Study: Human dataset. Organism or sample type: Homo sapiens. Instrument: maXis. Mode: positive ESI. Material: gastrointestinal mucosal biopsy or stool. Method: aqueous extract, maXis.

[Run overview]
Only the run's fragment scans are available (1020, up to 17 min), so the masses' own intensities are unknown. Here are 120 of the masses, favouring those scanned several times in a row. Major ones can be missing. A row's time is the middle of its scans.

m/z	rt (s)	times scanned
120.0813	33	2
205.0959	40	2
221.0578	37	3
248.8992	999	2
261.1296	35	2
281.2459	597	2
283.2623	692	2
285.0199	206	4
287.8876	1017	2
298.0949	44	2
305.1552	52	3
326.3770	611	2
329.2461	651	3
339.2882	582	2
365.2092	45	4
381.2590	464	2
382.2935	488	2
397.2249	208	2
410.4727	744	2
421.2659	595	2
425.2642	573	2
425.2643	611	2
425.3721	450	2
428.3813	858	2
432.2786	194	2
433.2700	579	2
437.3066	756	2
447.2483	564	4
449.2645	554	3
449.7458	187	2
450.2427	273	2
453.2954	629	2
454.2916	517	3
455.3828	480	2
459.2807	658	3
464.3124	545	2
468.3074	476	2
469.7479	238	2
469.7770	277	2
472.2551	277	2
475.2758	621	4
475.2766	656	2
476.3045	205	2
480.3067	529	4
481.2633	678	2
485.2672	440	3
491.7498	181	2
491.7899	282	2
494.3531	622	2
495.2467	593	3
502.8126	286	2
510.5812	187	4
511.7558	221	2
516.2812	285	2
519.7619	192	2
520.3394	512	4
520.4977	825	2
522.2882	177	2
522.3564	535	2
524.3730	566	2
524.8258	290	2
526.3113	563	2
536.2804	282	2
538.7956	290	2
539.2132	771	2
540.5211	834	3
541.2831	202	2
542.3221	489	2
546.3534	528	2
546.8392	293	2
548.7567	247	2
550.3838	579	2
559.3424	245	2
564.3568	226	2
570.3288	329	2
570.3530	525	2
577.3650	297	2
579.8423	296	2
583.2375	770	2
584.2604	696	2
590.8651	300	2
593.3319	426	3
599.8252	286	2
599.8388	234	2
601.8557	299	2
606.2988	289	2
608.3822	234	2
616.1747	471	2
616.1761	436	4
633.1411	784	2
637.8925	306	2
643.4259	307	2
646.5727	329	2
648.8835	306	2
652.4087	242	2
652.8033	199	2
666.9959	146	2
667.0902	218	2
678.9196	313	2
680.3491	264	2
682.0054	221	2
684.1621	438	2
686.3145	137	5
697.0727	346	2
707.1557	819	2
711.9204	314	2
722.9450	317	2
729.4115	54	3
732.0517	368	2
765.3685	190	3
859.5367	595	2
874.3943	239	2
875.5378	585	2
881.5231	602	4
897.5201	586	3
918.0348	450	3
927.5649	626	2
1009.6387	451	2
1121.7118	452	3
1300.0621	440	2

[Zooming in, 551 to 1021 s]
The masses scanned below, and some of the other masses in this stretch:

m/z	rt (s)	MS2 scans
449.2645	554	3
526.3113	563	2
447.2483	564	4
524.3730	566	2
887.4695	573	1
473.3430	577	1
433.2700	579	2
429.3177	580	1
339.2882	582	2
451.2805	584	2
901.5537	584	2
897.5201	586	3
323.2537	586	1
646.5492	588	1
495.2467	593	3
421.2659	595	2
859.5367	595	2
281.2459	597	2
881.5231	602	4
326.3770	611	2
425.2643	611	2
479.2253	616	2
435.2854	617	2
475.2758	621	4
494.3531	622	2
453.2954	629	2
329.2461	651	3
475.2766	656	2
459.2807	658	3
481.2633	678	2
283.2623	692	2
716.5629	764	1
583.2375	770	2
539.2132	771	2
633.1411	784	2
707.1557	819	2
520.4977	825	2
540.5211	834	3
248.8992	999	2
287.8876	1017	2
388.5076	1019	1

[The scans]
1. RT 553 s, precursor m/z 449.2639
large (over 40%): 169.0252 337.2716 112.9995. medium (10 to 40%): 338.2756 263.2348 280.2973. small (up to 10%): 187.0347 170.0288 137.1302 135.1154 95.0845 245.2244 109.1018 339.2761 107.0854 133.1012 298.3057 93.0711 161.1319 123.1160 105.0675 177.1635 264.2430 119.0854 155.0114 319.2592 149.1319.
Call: C22H42O7P+; most likely C22H41O7P as [M+H]+. No structure assigned. Estimated probability 0.92.
Possible structures for C22H41O7P [M+H]+ (probability):
CCCCCC=CCC=CCCCCCCCC(=O)OCC(O)COP(=O)(O)OC: 48%
CCCCCC=CCC=CCCCCCCCC(=O)OC(CO)COP(=O)(O)OC (in silico): 5%
not listed: 47%

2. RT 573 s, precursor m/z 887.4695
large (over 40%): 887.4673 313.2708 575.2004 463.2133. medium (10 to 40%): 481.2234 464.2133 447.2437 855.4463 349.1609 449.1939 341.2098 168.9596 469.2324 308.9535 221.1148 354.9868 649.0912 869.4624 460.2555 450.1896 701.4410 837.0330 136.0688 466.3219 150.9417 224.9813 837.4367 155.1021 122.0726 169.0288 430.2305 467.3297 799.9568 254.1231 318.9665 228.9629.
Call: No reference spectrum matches. Formula: undetermined. Precursor loses H2O to 869.4624, CH4O to 855.4463.

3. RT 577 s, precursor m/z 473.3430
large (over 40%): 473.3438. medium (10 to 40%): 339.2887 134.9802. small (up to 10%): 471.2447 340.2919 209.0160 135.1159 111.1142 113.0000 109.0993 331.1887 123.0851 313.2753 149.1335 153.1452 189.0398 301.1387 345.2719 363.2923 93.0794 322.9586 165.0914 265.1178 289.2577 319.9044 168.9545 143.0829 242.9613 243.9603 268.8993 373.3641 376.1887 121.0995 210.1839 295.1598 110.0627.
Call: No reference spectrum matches. Formula: undetermined. Fragments with one fitting formula: 165.0914 C10H13O2+, 135.1159 C10H15+.

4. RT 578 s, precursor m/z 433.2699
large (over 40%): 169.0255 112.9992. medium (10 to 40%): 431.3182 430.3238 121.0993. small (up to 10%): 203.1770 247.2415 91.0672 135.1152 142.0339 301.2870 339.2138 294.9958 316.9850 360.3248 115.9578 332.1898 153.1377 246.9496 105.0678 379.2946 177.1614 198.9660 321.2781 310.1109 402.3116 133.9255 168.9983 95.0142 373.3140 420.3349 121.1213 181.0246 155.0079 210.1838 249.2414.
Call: Assigned product ions: 321.2781 C21H37O2+, 247.2415 C18H31+, 181.0246 C5H10O5P+, 169.0255 C4H10O5P+, 112.9992 CH6O4P+. Ion formula probably C22H42O6P+. Estimated probability 0.56.
Possible structures for C22H41O6P [M+H]+ (probability):
CCCCCCCCC=CCCCCCCCC(=O)OCC1COP(=O)(OC)O1: 9%
CCCCCCCCC=CCCCCCCCC(=O)OC1COP(=O)(O)CC1O: 8%
not listed: 83%

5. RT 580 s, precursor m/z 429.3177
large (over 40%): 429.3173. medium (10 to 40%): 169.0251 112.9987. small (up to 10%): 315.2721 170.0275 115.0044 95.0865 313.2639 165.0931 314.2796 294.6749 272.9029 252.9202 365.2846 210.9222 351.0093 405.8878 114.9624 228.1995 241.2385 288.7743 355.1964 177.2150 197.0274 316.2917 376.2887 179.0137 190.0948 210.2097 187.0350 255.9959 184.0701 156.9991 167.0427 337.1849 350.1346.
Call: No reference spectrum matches. Formula: undetermined.

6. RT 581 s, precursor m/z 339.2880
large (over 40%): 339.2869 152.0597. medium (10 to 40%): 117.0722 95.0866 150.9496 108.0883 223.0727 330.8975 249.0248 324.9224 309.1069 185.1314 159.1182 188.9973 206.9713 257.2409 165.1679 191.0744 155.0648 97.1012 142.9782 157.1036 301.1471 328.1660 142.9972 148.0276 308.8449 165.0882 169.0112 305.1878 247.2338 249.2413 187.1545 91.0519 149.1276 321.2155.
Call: Fragment formulas: 185.1314 C14H17+, 97.1012 C7H13+. Ion formula probably C21H39O3+. Some main peaks are unassigned, so the spectrum may be mixed.

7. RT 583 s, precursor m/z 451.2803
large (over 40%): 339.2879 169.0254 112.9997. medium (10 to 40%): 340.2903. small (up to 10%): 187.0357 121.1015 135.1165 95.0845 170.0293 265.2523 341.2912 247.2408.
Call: Fragments: 339.2879 C21H39O3+, 169.0254 C4H10O5P+, 112.9997 CH6O4P+. [M+H]+ of C22H43O7P; a weak lead is CCCCCCCCC=CCCCCCCCC(=O)OCC(O)COP(=O)(O)OC or something close to it. Estimated probability 0.53.

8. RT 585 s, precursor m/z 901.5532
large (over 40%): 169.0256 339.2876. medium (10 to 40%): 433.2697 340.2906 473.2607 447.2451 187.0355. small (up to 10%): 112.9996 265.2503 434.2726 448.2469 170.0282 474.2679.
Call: Elutes with scan 7, and together they fit one molecule, C22H43O7P, as [M+H]+ there and [2M+H]+ here. The ion is then C44H87O14P2+.

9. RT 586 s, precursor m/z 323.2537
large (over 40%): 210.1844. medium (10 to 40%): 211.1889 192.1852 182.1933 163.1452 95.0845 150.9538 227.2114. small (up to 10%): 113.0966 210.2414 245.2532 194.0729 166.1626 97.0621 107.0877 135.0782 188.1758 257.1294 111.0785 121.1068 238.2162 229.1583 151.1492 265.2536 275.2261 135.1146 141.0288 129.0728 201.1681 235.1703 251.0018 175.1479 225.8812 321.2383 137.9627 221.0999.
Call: Ion formula probably C18H36NaO3+. This scan alone may not settle the call. Some main peaks are unassigned, so the spectrum may be mixed.

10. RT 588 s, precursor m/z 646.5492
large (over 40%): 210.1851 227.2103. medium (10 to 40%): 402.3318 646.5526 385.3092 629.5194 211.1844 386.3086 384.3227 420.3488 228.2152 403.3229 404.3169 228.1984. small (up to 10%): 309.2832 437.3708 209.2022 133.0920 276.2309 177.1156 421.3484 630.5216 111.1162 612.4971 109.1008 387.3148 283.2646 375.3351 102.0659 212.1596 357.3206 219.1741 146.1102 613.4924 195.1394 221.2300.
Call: Ion formula probably C39H72N3O4+. Estimated probability 0.53.

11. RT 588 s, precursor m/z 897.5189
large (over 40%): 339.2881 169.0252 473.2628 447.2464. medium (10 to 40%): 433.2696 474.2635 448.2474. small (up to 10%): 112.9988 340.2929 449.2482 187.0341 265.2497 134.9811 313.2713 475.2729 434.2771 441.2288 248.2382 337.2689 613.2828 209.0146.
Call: Ion formula probably C44H83O14P2+. This ion alone may not settle the call. Estimated probability 0.67.

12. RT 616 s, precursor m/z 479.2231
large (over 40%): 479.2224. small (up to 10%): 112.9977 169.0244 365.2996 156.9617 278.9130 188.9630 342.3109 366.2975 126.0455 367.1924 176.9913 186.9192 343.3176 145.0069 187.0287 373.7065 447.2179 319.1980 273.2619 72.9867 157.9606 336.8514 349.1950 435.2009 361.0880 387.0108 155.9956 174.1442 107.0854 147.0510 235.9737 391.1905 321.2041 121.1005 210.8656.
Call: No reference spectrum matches. Formula: undetermined. Fragments with one fitting formula: 121.1005 C9H13+, 107.0854 C8H11+.

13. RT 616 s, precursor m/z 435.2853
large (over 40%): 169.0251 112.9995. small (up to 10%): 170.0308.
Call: C22H44O6P+; most likely C22H43O6P as [M+H]+. No structure assigned. Estimated probability 0.95.
Possible structures for C22H43O6P [M+H]+ (probability):
CCCCCCCCC=CCCCCCCC=COCC(O)COP(=O)(O)OC (in silico): 15%
not listed: 85%

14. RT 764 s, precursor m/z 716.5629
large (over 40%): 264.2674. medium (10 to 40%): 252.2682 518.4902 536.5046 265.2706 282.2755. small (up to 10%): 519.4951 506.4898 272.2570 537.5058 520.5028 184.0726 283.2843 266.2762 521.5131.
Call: [M+H]+ of HexCer 34:1;O3, C40H77NO9. Estimated probability 0.92.

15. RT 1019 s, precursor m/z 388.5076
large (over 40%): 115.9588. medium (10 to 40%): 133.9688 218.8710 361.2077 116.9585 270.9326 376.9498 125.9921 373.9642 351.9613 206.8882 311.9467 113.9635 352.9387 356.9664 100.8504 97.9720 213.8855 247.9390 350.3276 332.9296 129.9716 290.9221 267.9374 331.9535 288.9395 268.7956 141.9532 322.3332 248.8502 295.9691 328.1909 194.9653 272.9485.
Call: Likely inorganic or metal-containing ion. Estimated probability 0.65.

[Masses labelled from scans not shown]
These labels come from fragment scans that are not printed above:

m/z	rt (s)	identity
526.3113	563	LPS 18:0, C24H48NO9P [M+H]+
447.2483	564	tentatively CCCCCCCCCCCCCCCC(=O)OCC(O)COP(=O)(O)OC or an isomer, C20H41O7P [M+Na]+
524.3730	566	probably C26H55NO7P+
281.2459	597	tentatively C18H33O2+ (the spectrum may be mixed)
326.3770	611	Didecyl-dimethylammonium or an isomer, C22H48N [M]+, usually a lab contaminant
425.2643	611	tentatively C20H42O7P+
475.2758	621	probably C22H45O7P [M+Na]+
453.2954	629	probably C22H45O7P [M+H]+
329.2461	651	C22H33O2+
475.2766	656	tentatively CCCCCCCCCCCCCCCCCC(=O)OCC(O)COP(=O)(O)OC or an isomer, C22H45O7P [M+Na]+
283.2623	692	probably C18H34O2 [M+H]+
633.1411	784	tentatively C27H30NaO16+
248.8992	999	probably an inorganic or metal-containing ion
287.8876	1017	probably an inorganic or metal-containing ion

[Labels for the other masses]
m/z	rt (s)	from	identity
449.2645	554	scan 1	probably C22H41O7P [M+H]+
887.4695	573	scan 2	unassigned
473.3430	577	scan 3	unassigned
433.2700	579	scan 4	tentatively C22H42O6P+
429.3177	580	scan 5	unassigned
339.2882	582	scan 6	tentatively C21H39O3+ (the spectrum may be mixed)
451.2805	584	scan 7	tentatively CCCCCCCCC=CCCCCCCCC(=O)OCC(O)COP(=O)(O)OC or an isomer, C22H43O7P [M+H]+
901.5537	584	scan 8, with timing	probably [2M+H]+ of the molecule that gives 451.2805 (tentatively CCCCCCCCC=CCCCCCCCC(=O)OCC(O)COP(=O)(O)OC or an isomer)
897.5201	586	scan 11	tentatively C44H83O14P2+
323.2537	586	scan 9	tentatively C18H36NaO3+ (the spectrum may be mixed)
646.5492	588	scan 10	tentatively C39H72N3O4+
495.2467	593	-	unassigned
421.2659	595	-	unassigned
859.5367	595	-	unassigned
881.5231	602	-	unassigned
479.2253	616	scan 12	unassigned
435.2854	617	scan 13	probably C22H43O6P [M+H]+
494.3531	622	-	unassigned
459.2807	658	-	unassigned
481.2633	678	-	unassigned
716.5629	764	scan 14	HexCer 34:1;O3, C40H77NO9 [M+H]+
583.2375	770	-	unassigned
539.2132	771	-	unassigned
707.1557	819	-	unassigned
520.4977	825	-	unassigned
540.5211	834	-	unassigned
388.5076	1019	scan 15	probably an inorganic or metal-containing ion

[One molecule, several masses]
- At 584 s, 2 masses probably come from one molecule, tentatively CCCCCCCCC=CCCCCCCCC(=O)OCC(O)COP(=O)(O)OC or an isomer (C22H43O7P): 451.2805 [M+H]+ and 901.5537 [2M+H]+.